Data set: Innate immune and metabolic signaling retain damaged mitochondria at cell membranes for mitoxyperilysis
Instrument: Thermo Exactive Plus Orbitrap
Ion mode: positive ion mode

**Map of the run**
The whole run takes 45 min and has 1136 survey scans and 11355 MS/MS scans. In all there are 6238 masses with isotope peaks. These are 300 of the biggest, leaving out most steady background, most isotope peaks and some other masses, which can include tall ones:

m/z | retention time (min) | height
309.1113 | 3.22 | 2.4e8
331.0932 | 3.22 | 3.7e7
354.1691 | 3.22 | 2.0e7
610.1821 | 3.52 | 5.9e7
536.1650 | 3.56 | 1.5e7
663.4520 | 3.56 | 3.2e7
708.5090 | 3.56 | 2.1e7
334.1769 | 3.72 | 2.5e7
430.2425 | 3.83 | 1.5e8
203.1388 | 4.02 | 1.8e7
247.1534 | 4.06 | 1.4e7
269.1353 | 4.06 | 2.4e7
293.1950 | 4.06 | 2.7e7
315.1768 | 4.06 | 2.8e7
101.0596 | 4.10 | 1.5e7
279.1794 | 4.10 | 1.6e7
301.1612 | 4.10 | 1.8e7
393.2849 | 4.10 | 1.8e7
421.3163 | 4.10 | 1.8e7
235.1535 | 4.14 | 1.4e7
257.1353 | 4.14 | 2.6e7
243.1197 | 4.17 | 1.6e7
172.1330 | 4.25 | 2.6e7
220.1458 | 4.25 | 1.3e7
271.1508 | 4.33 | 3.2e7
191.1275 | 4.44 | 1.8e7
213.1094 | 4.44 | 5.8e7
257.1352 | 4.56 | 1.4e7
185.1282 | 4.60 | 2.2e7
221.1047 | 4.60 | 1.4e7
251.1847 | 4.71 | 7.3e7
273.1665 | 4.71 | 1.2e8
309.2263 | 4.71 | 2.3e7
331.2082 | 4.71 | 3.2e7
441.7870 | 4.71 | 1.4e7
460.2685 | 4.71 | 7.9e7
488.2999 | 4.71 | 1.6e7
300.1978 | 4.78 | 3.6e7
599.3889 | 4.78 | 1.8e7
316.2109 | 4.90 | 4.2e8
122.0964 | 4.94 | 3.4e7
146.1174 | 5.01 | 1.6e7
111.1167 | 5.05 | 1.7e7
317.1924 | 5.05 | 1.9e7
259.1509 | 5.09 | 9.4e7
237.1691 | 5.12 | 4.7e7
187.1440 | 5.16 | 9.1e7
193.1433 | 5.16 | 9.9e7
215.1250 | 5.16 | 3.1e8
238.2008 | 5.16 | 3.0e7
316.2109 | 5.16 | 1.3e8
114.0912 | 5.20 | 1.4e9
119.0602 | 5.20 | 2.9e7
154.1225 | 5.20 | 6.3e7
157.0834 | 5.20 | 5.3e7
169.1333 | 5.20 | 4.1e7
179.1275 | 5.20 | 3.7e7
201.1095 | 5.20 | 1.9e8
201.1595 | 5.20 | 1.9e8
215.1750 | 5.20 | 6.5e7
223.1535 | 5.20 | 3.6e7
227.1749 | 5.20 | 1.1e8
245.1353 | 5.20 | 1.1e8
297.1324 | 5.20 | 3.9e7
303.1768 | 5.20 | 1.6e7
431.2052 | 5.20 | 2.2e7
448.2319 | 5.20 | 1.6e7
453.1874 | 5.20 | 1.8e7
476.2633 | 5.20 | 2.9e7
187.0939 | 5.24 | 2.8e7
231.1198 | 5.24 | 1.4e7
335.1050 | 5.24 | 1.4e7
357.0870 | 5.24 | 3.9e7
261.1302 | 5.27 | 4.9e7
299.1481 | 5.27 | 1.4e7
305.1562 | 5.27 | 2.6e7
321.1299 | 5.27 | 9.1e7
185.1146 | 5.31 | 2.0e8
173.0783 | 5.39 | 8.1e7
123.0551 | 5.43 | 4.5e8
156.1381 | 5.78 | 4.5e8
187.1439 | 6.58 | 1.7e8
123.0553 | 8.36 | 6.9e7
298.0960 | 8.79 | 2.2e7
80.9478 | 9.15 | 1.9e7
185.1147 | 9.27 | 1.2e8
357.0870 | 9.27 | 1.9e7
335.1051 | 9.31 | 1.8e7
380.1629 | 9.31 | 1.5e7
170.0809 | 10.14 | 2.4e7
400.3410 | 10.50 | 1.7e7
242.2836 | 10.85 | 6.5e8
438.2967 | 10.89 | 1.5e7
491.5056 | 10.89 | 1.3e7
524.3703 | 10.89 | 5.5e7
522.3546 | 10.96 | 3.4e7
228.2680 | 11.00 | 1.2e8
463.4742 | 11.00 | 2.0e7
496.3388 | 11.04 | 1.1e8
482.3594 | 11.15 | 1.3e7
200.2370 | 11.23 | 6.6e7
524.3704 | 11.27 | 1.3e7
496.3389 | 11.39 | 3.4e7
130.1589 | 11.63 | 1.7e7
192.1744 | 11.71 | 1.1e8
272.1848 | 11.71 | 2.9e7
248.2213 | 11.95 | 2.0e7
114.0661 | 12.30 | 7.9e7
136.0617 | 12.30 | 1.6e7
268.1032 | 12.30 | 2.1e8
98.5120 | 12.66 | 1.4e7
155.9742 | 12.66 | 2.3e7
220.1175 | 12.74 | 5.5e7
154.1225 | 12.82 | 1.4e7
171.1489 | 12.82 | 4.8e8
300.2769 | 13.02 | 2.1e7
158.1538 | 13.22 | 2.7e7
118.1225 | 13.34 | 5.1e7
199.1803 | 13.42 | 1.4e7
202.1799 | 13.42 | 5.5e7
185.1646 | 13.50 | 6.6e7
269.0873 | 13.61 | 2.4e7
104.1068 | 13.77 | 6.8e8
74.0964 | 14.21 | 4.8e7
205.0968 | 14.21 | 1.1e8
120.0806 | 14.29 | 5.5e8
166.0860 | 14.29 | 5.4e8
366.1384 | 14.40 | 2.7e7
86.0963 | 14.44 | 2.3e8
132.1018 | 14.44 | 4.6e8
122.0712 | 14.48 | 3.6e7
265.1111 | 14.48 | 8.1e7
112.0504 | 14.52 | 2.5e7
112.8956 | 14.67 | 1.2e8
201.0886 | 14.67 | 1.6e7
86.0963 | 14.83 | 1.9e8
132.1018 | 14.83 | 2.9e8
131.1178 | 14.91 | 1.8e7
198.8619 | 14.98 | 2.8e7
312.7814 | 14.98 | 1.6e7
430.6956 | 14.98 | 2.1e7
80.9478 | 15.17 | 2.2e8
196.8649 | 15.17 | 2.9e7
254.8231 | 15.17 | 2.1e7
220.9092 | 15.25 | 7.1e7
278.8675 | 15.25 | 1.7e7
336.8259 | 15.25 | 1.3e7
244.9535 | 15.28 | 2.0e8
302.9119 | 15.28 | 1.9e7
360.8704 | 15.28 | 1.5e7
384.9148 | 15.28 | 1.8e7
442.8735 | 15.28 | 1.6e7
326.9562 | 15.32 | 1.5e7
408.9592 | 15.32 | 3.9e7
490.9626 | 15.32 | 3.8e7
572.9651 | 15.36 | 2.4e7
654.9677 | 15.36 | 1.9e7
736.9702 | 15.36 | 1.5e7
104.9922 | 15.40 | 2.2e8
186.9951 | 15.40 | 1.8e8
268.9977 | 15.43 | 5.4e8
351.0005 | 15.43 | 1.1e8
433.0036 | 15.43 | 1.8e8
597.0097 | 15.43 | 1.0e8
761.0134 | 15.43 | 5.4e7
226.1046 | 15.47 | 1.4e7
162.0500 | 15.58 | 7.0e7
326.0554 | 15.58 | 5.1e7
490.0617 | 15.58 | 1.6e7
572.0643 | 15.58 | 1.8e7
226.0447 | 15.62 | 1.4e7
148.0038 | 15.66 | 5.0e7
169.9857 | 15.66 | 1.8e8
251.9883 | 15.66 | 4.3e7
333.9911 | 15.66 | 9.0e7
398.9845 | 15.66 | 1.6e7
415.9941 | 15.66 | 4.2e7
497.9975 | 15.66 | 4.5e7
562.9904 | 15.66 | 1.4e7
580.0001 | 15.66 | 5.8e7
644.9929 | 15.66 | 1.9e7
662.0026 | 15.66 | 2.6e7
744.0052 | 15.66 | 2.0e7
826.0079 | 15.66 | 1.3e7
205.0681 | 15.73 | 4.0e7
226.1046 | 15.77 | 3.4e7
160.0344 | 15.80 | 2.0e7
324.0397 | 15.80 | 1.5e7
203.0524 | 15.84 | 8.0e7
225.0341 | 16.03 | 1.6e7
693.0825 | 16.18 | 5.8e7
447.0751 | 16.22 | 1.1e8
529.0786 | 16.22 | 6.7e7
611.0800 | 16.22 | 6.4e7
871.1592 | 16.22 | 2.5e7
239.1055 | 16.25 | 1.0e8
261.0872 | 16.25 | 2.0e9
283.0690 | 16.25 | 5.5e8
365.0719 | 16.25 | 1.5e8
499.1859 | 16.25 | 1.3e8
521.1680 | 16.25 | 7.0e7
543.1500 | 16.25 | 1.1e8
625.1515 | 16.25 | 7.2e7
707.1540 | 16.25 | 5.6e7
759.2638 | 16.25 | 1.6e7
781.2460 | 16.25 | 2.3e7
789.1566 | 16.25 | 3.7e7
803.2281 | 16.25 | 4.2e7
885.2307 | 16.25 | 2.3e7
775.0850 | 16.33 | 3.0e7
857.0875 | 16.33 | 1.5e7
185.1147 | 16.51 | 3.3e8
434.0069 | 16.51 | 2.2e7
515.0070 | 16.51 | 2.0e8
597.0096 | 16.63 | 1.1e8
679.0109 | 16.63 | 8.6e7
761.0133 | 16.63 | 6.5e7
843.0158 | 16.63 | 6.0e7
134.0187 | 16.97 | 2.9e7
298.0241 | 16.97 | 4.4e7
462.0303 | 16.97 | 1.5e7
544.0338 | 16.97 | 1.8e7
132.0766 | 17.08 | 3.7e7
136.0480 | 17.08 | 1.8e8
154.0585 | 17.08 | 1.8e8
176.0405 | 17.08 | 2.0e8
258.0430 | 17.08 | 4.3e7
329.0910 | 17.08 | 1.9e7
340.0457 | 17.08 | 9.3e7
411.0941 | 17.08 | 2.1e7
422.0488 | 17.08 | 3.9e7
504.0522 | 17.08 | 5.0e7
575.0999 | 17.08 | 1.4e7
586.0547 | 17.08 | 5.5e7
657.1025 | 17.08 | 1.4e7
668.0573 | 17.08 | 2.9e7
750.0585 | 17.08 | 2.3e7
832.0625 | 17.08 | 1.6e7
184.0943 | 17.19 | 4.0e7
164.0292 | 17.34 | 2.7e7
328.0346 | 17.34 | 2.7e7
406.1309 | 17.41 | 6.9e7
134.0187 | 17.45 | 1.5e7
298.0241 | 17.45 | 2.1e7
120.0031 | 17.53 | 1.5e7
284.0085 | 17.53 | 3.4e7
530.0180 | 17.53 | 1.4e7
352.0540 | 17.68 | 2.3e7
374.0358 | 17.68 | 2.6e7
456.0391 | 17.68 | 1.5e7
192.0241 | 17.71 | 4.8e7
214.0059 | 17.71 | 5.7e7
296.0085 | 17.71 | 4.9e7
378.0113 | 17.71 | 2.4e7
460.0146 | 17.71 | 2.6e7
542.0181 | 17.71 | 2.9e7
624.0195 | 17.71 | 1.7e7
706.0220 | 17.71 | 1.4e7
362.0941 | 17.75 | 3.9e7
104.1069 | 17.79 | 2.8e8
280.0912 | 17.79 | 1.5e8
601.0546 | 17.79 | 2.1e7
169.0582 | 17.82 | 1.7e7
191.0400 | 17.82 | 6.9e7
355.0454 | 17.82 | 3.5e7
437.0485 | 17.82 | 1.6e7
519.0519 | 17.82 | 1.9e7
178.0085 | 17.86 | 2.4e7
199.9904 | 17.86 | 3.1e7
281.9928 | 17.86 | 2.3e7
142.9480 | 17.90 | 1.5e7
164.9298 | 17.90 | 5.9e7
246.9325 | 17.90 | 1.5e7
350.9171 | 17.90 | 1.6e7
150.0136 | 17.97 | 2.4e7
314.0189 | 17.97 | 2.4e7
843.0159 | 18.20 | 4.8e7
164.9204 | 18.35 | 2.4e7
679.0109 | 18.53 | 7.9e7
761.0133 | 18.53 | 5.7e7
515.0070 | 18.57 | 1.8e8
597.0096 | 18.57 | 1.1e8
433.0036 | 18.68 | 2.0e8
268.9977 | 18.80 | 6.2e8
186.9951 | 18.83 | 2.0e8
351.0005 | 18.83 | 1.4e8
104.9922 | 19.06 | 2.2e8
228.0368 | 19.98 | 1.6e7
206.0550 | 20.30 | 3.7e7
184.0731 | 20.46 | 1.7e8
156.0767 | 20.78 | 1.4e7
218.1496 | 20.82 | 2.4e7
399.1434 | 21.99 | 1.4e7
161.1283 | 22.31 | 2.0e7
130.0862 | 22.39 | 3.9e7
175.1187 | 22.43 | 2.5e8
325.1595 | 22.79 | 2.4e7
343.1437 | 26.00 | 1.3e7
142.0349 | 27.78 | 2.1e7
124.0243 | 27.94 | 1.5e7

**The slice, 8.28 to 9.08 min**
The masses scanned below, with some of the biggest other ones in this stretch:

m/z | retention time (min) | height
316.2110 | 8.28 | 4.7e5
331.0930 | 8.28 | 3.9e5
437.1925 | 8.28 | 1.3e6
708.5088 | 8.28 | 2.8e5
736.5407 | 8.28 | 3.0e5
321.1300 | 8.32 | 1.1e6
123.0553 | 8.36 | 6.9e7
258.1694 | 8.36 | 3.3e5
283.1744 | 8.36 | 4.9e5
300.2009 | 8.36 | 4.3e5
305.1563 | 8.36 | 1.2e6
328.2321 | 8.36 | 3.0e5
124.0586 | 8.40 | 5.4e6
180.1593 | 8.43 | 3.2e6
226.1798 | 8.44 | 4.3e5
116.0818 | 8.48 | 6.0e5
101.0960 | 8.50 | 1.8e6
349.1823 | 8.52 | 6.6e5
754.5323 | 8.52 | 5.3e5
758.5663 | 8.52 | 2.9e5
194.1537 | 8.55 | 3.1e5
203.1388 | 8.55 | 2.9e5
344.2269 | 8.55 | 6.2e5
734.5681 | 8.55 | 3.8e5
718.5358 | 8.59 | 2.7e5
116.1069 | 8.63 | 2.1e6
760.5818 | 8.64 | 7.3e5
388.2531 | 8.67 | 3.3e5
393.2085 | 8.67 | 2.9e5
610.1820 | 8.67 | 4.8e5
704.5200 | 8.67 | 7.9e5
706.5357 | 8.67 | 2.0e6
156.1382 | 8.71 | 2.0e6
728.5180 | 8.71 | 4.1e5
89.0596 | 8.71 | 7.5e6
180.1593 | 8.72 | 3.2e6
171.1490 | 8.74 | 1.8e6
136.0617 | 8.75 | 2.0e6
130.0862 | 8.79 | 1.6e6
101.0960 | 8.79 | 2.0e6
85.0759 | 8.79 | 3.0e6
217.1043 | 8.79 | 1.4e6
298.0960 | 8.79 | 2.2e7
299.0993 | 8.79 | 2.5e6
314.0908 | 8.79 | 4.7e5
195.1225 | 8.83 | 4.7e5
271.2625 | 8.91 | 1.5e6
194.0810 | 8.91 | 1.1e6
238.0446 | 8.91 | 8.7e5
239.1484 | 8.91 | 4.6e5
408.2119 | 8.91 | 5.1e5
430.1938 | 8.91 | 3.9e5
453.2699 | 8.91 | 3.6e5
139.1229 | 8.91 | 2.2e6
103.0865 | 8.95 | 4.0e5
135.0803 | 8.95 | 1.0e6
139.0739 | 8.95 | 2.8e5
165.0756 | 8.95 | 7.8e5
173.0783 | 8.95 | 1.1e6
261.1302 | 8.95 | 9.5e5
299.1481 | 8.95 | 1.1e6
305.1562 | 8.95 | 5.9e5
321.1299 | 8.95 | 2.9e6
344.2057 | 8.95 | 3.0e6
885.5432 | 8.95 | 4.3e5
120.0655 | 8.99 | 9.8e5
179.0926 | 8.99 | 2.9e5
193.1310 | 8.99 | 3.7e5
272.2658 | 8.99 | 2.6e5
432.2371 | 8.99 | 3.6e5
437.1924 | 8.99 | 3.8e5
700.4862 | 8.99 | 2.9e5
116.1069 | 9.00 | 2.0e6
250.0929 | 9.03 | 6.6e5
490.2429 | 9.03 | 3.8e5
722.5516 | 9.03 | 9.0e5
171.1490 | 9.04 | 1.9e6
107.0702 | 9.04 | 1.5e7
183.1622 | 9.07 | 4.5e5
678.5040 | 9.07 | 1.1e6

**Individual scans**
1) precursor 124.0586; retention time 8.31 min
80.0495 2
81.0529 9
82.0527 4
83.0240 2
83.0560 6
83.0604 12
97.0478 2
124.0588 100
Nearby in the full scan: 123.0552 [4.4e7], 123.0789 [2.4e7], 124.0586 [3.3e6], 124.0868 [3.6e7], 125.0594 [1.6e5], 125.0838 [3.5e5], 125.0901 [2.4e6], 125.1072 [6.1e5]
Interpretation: Tentatively Nicotinamide, NC(=O)c1cccnc1 (C6H6N2O, [M+H]+). The selected precursor is its M+1 isotope peak. Estimated probability 0.52. The spectrum may be mixed.

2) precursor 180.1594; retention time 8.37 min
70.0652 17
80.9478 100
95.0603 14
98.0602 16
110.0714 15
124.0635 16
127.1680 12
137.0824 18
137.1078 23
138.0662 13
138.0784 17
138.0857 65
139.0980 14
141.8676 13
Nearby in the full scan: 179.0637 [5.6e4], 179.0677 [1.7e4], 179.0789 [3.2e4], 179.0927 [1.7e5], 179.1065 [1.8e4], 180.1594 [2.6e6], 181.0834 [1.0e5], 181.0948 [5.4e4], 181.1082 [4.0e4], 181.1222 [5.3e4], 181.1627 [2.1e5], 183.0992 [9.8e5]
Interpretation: No annotation.

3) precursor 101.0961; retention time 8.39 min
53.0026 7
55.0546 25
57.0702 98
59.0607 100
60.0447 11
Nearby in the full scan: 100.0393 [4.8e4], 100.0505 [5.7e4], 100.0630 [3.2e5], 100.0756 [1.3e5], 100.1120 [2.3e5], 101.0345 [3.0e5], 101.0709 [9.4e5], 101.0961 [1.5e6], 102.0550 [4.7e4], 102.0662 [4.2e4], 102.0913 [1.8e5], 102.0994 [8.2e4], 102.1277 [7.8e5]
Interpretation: Likely formula C6H12O ([M+H]+, ion C6H13O+). Estimated probability 0.89. Likely class: Organooxygen compounds.
Fragment ions:
- m/z 55.0546 C4H7+ (C2H6O lost)
- m/z 57.0702 C4H9+ (C2H4O lost)
Candidates, with the chance of each:
- n-Butyl vinyl ether, C=COCCCC as [M+H]+ (9%)
- 2-Butoxyethanol, CCCCOCCO as [M+H-H2O]+ (4%)
- 1-ethenoxy-2-methylpropane, C=COCC(C)C as [M+H]+ (4%)
- 3-methylpentanal, CCC(C)CC=O as [M+H]+ (3%)
- 3,3-Dimethylbutyraldehyde, CC(C)(C)CC=O as [M+H]+ (3%)
- something else (77%)

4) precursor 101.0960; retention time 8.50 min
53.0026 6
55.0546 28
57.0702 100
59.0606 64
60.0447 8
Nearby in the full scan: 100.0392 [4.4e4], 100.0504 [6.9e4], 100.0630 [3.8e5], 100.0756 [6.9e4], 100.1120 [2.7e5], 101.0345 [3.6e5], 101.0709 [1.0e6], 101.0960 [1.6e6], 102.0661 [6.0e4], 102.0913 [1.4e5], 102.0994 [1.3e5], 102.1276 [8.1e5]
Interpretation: Likely formula C6H12O ([M+H]+, ion C6H13O+). Estimated probability 0.90. Likely class: Organooxygen compounds.
Fragment ions:
- m/z 55.0546 C4H7+ (C2H6O lost)
- m/z 57.0702 C4H9+ (C2H4O lost)
Candidates, with the chance of each:
- n-Butyl vinyl ether, C=COCCCC as [M+H]+ (9%)
- 2-Butoxyethanol, CCCCOCCO as [M+H-H2O]+ (4%)
- 1-ethenoxy-2-methylpropane, C=COCC(C)C as [M+H]+ (4%)
- 3-methylpentanal, CCC(C)CC=O as [M+H]+ (3%)
- 3,3-Dimethylbutyraldehyde, CC(C)(C)CC=O as [M+H]+ (3%)
- something else (77%)

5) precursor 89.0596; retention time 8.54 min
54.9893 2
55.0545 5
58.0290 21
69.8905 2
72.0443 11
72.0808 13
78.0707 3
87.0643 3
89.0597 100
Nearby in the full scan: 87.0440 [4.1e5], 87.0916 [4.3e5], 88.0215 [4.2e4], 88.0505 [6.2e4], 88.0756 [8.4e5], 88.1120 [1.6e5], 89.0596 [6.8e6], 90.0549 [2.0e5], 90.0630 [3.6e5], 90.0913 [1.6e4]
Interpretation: Ion formula C4H9O2+; adduct and structure open. May be an in-source fragment.

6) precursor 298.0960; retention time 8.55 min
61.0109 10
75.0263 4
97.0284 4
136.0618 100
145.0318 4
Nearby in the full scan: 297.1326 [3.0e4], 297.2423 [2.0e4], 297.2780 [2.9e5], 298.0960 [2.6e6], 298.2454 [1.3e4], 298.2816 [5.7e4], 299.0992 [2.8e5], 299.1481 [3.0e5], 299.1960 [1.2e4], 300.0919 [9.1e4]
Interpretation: [M+H]+ of 5'-methylthioadenosine (C11H15N5O3S); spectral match. CSCC1OC(n2cnc3c(N)ncnc32)C(O)C1O. Compound class: Nucleosides, nucleotides, and analogues / 5-deoxyribonucleosides.
Fragment ions:
- m/z 61.0109 C2H5S+
- m/z 75.0263 C3H7S+
- m/z 97.0284 C5H5O2+
- m/z 136.0618 C5H6N5+ protonated adenine
- m/z 145.0318 C6H9O2S+ (C5H7N5O lost)

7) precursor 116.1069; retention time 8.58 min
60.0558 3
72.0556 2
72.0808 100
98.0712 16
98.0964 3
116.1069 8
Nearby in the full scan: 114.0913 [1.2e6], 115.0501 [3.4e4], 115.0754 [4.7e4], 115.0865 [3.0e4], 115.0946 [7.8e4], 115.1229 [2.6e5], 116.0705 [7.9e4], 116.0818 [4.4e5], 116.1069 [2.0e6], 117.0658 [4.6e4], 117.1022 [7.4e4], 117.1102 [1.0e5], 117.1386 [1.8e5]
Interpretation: Ion formula C6H14NO+; adduct and structure open. Estimated probability 1.00.
Fragment ions:
- m/z 72.0808 C4H10N+ (C2H4O lost)
- m/z 116.1069 C6H14NO+ (precursor)

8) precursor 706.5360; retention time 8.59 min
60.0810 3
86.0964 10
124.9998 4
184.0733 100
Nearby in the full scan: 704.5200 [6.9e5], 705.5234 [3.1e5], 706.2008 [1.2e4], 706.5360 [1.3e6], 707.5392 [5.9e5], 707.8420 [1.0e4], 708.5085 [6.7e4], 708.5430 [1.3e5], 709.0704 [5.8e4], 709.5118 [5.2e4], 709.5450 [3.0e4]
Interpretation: PC 30:0, C38H76NO8P, [M+H]+; phosphatidylcholine by its class-specific fragments. Only the total of carbons and double bonds is known.
Fragment ions:
- m/z 86.0964 C5H12N+
- m/z 124.9998 C2H6O4P+
- m/z 184.0733 C5H15NO4P+

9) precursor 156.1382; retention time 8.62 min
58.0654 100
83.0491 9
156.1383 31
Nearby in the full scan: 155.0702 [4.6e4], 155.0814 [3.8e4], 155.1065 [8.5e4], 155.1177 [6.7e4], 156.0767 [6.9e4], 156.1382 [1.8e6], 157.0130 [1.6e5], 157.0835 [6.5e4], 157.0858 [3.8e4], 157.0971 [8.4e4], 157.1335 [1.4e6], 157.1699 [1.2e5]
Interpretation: Likely Triacetonamine, CC1(C)CC(=O)CC(C)(C)N1 (C9H17NO, [M+H]+). Estimated probability 0.85. Likely class: Piperidines.
Fragment ions:
- m/z 58.0654 C3H8N+ (C6H10O lost)
- m/z 83.0491 C5H7O+ (C4H11N lost)
- m/z 156.1383 C9H18NO+ (precursor)
Candidates for C9H17NO [M+H]+, with the chance of each:
- Triacetonamine, CC1(C)CC(=O)CC(C)(C)N1 (85%)
- something else (15%)

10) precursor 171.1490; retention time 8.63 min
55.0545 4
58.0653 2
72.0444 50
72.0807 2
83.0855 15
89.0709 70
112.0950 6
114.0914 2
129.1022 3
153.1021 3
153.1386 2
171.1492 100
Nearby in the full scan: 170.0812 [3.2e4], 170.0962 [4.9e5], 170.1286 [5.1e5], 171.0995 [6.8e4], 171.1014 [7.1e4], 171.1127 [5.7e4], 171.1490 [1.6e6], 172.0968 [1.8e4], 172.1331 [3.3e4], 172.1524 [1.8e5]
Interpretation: Likely formula C9H18N2O ([M+H]+, ion C9H19N2O+). Estimated probability 0.90.
Fragment ions:
- m/z 55.0545 C4H7+ (C5H12N2O lost)
- m/z 72.0444 C3H6NO+ (C6H13N lost)
- m/z 83.0855 C6H11+ (C3H8N2O lost)
- m/z 89.0709 C3H9N2O+ (C6H10 lost)
- m/z 129.1022 C6H13N2O+ (C3H6 lost)
- m/z 171.1492 C9H19N2O+ (precursor)
Candidates for C9H18N2O [M+H]+, with the chance of each:
- 3-Cyclohexyl-1,1-dimethylurea, CN(C)C(=O)NC1CCCCC1 (28%)
- something else (72%)

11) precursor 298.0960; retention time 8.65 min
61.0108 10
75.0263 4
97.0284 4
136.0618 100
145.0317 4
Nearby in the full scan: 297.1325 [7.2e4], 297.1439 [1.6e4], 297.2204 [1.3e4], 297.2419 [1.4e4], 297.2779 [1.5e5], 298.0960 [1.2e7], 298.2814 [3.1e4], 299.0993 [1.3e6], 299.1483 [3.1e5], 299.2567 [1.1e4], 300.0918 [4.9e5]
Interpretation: [M+H]+ of 5'-methylthioadenosine (C11H15N5O3S); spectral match. CSCC1OC(n2cnc3c(N)ncnc32)C(O)C1O. Belongs to 5-deoxyribonucleosides.
Fragment ions:
- m/z 61.0108 C2H5S+
- m/z 75.0263 C3H7S+
- m/z 97.0284 C5H5O2+
- m/z 136.0618 C5H6N5+ protonated adenine
- m/z 145.0317 C6H9O2S+ (C5H7N5O lost)

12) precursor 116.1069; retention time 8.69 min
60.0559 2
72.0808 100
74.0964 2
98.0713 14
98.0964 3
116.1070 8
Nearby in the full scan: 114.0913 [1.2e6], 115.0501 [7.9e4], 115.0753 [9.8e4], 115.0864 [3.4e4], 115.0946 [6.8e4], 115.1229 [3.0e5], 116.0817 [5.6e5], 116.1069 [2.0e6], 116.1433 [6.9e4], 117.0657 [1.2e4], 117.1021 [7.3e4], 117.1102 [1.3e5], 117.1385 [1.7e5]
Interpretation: Ion formula C6H14NO+; adduct and structure open. Estimated probability 1.00.
Fragment ions:
- m/z 72.0808 C4H10N+ (C2H4O lost)
- m/z 116.1070 C6H14NO+ (precursor)

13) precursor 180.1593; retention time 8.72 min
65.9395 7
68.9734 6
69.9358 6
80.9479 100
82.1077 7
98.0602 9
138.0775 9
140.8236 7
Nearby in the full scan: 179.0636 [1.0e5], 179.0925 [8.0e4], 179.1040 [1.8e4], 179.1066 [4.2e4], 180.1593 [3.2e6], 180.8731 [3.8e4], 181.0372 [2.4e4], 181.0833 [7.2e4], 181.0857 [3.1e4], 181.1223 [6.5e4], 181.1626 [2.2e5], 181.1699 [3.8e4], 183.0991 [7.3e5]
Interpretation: No annotation.

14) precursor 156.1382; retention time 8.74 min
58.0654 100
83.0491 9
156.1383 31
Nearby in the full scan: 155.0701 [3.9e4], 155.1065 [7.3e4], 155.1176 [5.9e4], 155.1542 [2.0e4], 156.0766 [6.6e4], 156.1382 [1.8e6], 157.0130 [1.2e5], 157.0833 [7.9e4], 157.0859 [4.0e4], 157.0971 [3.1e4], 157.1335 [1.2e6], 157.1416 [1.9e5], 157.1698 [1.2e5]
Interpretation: Likely Triacetonamine, CC1(C)CC(=O)CC(C)(C)N1 (C9H17NO, [M+H]+). Estimated probability 0.86. Likely class: Piperidines.
Fragment ions:
- m/z 58.0654 C3H8N+ (C6H10O lost)
- m/z 83.0491 C5H7O+ (C4H11N lost)
- m/z 156.1383 C9H18NO+ (precursor)
Candidates for C9H17NO [M+H]+, with the chance of each:
- Triacetonamine, CC1(C)CC(=O)CC(C)(C)N1 (86%)
- something else (14%)

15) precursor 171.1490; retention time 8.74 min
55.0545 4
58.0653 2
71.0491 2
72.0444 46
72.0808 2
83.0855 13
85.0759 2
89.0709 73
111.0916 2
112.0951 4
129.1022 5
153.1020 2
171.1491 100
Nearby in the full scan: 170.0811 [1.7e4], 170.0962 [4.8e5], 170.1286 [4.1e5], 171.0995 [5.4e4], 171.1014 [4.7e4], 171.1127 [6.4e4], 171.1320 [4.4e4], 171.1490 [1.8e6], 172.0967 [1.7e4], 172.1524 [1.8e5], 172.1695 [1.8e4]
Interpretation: Likely formula C9H18N2O ([M+H]+, ion C9H19N2O+). Estimated probability 0.90.
Fragment ions:
- m/z 55.0545 C4H7+ (C5H12N2O lost)
- m/z 72.0444 C3H6NO+ (C6H13N lost)
- m/z 83.0855 C6H11+ (C3H8N2O lost)
- m/z 89.0709 C3H9N2O+ (C6H10 lost)
- m/z 129.1022 C6H13N2O+ (C3H6 lost)
- m/z 171.1491 C9H19N2O+ (precursor)
Candidates for C9H18N2O [M+H]+, with the chance of each:
- 3-Cyclohexyl-1,1-dimethylurea, CN(C)C(=O)NC1CCCCC1 (28%)
- something else (72%)

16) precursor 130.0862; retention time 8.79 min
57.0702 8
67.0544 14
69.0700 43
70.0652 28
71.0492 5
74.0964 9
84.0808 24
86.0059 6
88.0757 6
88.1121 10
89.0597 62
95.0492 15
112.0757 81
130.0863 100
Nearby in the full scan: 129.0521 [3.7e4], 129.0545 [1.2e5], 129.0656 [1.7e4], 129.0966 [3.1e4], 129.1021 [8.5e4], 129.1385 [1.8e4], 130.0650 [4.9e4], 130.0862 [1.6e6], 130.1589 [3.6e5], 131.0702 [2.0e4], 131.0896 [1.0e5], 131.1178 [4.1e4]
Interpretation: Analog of Mevalolactone (CC1(O)CCOC(=O)C1); mass difference -0.9840, +HN -O. So [M+H]+ of C6H11NO2. Treat the relationship as a lead only.
Fragment ions:
- m/z 57.0702 C4H9+ (C2H3NO2 lost)
- m/z 67.0544 C5H7+ (CH5NO2 lost)
- m/z 69.0700 C5H9+ (CH3NO2 lost)
- m/z 70.0652 C4H8N+ (C2H4O2 lost)
- m/z 71.0492 C4H7O+ (C2H5NO lost)
- m/z 74.0964 C4H12N+ (C2O2 lost)
- m/z 88.0757 C4H10NO+ (C2H2O lost)
- m/z 89.0597 C4H9O2+ (C2H3N lost)
- m/z 95.0492 C6H7O+ (H2O + NH3 lost)
- m/z 112.0757 C6H10NO+ (H2O lost)
- m/z 130.0863 C6H12NO2+ (precursor)

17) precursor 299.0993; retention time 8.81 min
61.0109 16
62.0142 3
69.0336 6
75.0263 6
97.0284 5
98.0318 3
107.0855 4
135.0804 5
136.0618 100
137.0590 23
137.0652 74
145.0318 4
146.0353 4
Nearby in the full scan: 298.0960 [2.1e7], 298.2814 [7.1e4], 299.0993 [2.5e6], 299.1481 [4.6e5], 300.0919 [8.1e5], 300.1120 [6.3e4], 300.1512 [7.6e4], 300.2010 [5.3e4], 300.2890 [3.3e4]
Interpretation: Likely 5'-methylthioadenosine, CSCC1OC(n2cnc3c(N)ncnc32)C(O)C1O (C11H15N5O3S, [M+H]+). The selected precursor is its M+1 isotope peak. Estimated probability 0.89.

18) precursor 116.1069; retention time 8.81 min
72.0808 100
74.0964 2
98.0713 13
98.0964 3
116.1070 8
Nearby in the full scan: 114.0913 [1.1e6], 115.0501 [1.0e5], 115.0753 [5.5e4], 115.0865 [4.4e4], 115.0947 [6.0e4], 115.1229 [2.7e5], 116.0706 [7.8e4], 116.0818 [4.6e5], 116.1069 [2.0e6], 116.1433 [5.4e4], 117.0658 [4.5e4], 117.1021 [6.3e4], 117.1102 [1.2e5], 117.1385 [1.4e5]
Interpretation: Ion formula C6H14NO+; adduct and structure open. Estimated probability 1.00.
Fragment ions:
- m/z 72.0808 C4H10N+ (C2H4O lost)
- m/z 116.1070 C6H14NO+ (precursor)

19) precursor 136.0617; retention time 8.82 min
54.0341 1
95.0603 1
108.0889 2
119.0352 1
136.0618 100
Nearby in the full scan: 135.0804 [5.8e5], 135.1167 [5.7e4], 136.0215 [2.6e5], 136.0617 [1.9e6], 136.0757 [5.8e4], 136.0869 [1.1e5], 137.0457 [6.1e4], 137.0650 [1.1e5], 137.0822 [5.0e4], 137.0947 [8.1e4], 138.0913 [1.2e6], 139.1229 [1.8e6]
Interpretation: Tentative composition C5H6N5+.

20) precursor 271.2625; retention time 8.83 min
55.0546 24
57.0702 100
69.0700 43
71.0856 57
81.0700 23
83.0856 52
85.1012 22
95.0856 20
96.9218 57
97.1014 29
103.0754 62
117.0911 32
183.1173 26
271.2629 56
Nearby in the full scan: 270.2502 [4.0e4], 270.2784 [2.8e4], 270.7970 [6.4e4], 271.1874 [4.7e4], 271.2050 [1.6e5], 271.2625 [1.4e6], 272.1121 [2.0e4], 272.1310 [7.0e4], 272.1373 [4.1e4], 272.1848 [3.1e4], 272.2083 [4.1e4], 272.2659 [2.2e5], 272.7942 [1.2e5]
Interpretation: Likely formula C17H34O2 ([M+H]+, ion C17H35O2+). Estimated probability 0.94. Likely class: Fatty Acyls.
Fragment ions:
- m/z 55.0546 C4H7+
- m/z 57.0702 C4H9+
- m/z 69.0700 C5H9+
- m/z 71.0856 C5H11+
- m/z 81.0700 C6H9+
- m/z 83.0856 C6H11+ (C11H24O2 lost)
- m/z 85.1012 C6H13+ (C11H22O2 lost)
- m/z 95.0856 C7H11+
- m/z 97.1014 C7H13+ (C10H22O2 lost)
- m/z 103.0754 C5H11O2+ (C12H24 lost)
- m/z 117.0911 C6H13O2+ (C11H22 lost)
- m/z 271.2629 C17H35O2+ (precursor)
Candidates for C17H34O2 [M+H]+, with the chance of each:
- Methyl hexadecanoate, CCCCCCCCCCCCCCCC(=O)OC (18%)
- something else (82%)

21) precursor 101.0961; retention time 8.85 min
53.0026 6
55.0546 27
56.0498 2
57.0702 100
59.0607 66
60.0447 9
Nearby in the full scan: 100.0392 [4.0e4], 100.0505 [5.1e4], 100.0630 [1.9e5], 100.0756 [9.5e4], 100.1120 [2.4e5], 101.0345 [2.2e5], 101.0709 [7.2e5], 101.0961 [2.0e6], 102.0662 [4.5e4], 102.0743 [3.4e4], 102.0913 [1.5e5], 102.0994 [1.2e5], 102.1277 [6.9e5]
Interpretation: Likely formula C6H12O ([M+H]+, ion C6H13O+). Estimated probability 0.90. Likely class: Organooxygen compounds.
Fragment ions:
- m/z 55.0546 C4H7+ (C2H6O lost)
- m/z 57.0702 C4H9+ (C2H4O lost)
Candidates, with the chance of each:
- n-Butyl vinyl ether, C=COCCCC as [M+H]+ (9%)
- 2-Butoxyethanol, CCCCOCCO as [M+H-H2O]+ (4%)
- 1-ethenoxy-2-methylpropane, C=COCC(C)C as [M+H]+ (4%)
- 3-methylpentanal, CCC(C)CC=O as [M+H]+ (3%)
- 3,3-Dimethylbutyraldehyde, CC(C)(C)CC=O as [M+H]+ (3%)
- something else (77%)

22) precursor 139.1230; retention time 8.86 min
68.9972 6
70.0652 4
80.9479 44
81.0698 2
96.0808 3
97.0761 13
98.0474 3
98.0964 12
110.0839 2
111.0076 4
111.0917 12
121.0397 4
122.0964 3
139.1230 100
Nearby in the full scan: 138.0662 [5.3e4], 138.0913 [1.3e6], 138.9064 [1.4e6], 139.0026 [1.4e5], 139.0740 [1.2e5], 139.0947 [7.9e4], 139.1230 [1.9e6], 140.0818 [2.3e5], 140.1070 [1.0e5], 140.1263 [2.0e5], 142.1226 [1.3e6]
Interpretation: Likely formula C8H14N2 ([M+H]+, ion C8H15N2+). The spectrum may be mixed.

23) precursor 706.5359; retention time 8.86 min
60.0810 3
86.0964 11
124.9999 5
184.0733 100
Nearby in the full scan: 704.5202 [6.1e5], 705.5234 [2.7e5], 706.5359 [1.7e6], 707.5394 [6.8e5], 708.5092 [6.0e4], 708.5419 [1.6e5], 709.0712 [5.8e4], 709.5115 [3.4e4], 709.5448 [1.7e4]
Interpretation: [M+H]+ of PC 30:0, C38H76NO8P (rule-based lipid annotation).
Fragment ions:
- m/z 86.0964 C5H12N+
- m/z 124.9999 C2H6O4P+
- m/z 184.0733 C5H15NO4P+

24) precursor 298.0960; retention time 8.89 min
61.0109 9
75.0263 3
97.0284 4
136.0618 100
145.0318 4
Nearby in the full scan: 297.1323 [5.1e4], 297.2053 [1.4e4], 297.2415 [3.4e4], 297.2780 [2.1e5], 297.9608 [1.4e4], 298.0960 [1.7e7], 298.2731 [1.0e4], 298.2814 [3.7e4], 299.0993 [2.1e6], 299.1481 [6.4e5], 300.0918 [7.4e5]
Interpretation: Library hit: 5'-methylthioadenosine; C11H15N5O3S; [M+H]+; CSCC1OC(n2cnc3c(N)ncnc32)C(O)C1O.
Fragment ions:
- m/z 61.0109 C2H5S+
- m/z 75.0263 C3H7S+
- m/z 97.0284 C5H5O2+
- m/z 136.0618 C5H6N5+ protonated adenine
- m/z 145.0318 C6H9O2S+ (C5H7N5O lost)

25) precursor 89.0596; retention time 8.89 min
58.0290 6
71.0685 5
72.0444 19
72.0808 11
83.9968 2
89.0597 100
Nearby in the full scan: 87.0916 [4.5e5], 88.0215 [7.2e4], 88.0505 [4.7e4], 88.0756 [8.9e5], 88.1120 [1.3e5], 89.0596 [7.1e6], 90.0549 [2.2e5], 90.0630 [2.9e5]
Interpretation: Tentative composition C4H9O2+. May be an in-source fragment.

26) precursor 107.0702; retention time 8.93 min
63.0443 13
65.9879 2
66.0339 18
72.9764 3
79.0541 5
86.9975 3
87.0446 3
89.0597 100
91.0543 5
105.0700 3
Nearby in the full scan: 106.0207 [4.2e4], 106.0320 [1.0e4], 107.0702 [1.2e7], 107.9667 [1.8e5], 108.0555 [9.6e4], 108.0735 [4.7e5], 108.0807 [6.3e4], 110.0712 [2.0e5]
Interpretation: Tentatively Diethylene glycol, OCCOCCO or a related isomer (C4H10O3, [M+H]+). Estimated probability 0.52. Likely class: Organooxygen compounds.
Fragment ions:
- m/z 63.0443 C2H7O2+ (C2H4O lost)
- m/z 89.0597 C4H9O2+ (H2O lost)
Candidates for C4H10O3 [M+H]+, with the chance of each:
- Diethylene glycol, OCCOCCO (46%)
- something else (54%)

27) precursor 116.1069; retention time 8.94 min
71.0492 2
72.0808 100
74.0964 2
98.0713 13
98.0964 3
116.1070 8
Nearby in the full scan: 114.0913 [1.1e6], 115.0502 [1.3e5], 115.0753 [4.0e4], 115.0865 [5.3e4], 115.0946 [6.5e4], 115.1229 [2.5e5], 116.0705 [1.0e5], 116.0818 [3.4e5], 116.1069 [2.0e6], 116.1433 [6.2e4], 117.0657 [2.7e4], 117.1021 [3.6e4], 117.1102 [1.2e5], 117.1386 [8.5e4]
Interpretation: Ion formula C6H14NO+; adduct and structure open. Estimated probability 1.00.
Fragment ions:
- m/z 72.0808 C4H10N+ (C2H4O lost)
- m/z 116.1070 C6H14NO+ (precursor)

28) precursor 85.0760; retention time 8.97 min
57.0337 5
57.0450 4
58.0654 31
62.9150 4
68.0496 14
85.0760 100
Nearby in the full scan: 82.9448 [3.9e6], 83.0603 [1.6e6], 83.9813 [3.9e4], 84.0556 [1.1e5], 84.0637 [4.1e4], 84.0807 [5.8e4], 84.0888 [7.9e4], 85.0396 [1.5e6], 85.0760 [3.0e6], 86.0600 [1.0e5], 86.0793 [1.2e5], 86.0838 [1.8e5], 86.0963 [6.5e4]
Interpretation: Ion formula C4H9N2+; adduct and structure open. Estimated probability 0.91.
Fragment ions:
- m/z 57.0450 C2H5N2+ (C2H4 lost)
- m/z 58.0654 C3H8N+ (HCN lost)
- m/z 68.0496 C4H6N+ (NH3 lost)
- m/z 85.0760 C4H9N2+ (precursor)

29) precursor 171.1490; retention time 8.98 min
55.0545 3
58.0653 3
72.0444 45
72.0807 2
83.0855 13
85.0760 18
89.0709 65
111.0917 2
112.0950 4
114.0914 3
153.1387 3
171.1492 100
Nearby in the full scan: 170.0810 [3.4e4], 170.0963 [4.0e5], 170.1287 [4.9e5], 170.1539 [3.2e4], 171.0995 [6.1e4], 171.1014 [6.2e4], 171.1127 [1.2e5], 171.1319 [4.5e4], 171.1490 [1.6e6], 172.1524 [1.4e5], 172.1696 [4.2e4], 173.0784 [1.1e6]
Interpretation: Likely formula C9H18N2O ([M+H]+, ion C9H19N2O+). Estimated probability 0.89.
Fragment ions:
- m/z 55.0545 C4H7+ (C5H12N2O lost)
- m/z 58.0653 C3H8N+ (C6H11NO lost)
- m/z 72.0444 C3H6NO+ (C6H13N lost)
- m/z 83.0855 C6H11+ (C3H8N2O lost)
- m/z 85.0760 C4H9N2+ (C5H10O lost)
- m/z 89.0709 C3H9N2O+ (C6H10 lost)
- m/z 114.0914 C6H12NO+ (C3H7N lost)
- m/z 171.1492 C9H19N2O+ (precursor)
Candidates for C9H18N2O [M+H]+, with the chance of each:
- 3-Cyclohexyl-1,1-dimethylurea, CN(C)C(=O)NC1CCCCC1 (28%)
- something else (72%)

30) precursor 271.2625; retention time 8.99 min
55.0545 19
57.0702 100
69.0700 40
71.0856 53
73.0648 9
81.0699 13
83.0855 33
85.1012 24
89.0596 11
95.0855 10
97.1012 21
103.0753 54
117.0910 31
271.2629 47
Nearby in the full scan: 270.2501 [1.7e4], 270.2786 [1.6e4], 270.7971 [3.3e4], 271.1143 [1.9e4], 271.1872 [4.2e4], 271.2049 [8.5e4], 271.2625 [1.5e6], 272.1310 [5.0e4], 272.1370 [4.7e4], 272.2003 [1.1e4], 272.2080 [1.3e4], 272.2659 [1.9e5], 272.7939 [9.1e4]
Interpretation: Likely formula C17H34O2 ([M+H]+, ion C17H35O2+). Estimated probability 0.99. Likely class: Fatty Acyls.
Fragment ions:
- m/z 55.0545 C4H7+
- m/z 57.0702 C4H9+
- m/z 69.0700 C5H9+
- m/z 71.0856 C5H11+
- m/z 73.0648 C4H9O+ (C13H26O lost)
- m/z 81.0699 C6H9+
- m/z 83.0855 C6H11+ (C11H24O2 lost)
- m/z 85.1012 C6H13+ (C11H22O2 lost)
- m/z 95.0855 C7H11+
- m/z 97.1012 C7H13+ (C10H22O2 lost)
- m/z 103.0753 C5H11O2+ (C12H24 lost)
- m/z 117.0910 C6H13O2+ (C11H22 lost)
- m/z 271.2629 C17H35O2+ (precursor)
Candidates for C17H34O2 [M+H]+, with the chance of each:
- Methyl hexadecanoate, CCCCCCCCCCCCCCCC(=O)OC (19%)
- something else (81%)

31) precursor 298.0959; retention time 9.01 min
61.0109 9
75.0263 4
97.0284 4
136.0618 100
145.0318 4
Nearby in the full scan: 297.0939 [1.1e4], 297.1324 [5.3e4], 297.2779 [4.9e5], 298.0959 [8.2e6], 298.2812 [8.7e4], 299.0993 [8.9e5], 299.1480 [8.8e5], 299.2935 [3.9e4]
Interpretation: Level 2: 5'-methylthioadenosine | C11H15N5O3S | [M+H]+ | CSCC1OC(n2cnc3c(N)ncnc32)C(O)C1O. (Nucleosides, nucleotides, and analogues / 5-deoxyribonucleosides).
Fragment ions:
- m/z 61.0109 C2H5S+
- m/z 75.0263 C3H7S+
- m/z 97.0284 C5H5O2+
- m/z 136.0618 C5H6N5+ protonated adenine
- m/z 145.0318 C6H9O2S+ (C5H7N5O lost)

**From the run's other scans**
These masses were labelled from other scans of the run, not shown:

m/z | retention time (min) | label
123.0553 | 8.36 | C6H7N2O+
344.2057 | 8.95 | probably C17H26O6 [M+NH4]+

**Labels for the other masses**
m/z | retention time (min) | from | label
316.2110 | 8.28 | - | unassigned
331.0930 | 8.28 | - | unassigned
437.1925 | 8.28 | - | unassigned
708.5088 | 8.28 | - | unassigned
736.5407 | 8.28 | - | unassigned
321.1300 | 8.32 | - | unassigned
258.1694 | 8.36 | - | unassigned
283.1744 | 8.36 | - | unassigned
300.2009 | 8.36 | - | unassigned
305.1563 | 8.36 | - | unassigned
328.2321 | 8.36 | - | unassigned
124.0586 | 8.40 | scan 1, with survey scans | probably an isotope peak of 123.0553
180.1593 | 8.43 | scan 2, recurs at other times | unassigned (perhaps background, or a peak's tail)
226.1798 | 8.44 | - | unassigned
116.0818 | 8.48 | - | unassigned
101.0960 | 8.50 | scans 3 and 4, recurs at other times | probably C6H12O [M+H]+ (perhaps background, or a peak's tail)
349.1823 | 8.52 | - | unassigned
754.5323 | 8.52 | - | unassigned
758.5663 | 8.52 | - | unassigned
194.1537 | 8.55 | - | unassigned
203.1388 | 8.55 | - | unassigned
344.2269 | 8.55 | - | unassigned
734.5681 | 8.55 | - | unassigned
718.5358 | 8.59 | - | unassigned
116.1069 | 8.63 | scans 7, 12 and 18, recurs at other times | C6H14NO+ (perhaps background, or a peak's tail)
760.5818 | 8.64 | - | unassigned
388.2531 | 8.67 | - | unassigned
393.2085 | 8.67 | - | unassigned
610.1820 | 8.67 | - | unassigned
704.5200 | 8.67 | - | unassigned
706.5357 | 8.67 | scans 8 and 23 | PC 30:0, C38H76NO8P [M+H]+
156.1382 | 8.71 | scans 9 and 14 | likely Triacetonamine, C9H17NO [M+H]+, usually a lab contaminant
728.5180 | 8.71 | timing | probably [M+Na]+ of the molecule that gives 706.5357 (PC 30:0)
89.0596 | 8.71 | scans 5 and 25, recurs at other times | probably C4H9O2+ (perhaps background, or a peak's tail)
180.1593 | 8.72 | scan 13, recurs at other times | unassigned (perhaps background, or a peak's tail)
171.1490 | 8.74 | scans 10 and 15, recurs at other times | probably C9H18N2O [M+H]+ (perhaps background, or a peak's tail)
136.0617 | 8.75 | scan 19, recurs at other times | tentatively C5H6N5+ (perhaps background, or a peak's tail)
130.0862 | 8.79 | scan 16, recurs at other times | probably C6H11NO2 [M+H]+ (perhaps background, or a peak's tail)
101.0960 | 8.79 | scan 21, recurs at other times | probably C6H12O [M+H]+ (perhaps background, or a peak's tail)
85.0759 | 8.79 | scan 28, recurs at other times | C4H9N2+ (perhaps background, or a peak's tail)
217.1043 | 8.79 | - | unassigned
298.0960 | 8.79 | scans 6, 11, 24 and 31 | putatively 5'-methylthioadenosine, C11H15N5O3S [M+H]+
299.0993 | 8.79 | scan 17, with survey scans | probably an isotope peak of 298.0960
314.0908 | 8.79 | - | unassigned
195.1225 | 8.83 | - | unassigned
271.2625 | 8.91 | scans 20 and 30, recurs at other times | probably C17H34O2 [M+H]+ (perhaps background, or a peak's tail)
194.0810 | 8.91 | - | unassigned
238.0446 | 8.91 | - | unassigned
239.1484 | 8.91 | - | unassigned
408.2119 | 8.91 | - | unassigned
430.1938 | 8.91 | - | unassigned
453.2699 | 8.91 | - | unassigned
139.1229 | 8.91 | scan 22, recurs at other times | probably C8H14N2 [M+H]+ (the spectrum may be mixed) (perhaps background, or a peak's tail)
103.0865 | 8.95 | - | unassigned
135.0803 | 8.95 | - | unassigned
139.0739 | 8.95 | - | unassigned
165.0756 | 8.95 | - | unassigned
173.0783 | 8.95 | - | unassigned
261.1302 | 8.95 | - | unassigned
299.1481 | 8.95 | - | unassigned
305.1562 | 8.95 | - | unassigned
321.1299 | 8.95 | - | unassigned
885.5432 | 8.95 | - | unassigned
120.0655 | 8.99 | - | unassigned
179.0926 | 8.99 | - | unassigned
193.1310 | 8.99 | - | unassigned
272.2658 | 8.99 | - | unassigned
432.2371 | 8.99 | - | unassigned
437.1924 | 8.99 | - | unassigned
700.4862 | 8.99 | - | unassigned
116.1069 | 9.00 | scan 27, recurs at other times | C6H14NO+ (perhaps background, or a peak's tail)
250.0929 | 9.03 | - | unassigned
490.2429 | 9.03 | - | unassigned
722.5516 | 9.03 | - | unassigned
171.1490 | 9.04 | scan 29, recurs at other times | probably C9H18N2O [M+H]+ (perhaps background, or a peak's tail)
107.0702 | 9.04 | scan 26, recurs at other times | tentatively Diethylene glycol or an isomer, C4H10O3 [M+H]+, usually a lab contaminant (perhaps background, or a peak's tail)
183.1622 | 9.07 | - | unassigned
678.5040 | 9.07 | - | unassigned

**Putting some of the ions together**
- At 8.67 min, 2 masses probably come from one molecule, PC 30:0 (C38H76NO8P): 706.5357 [M+H]+ and 728.5180 [M+Na]+.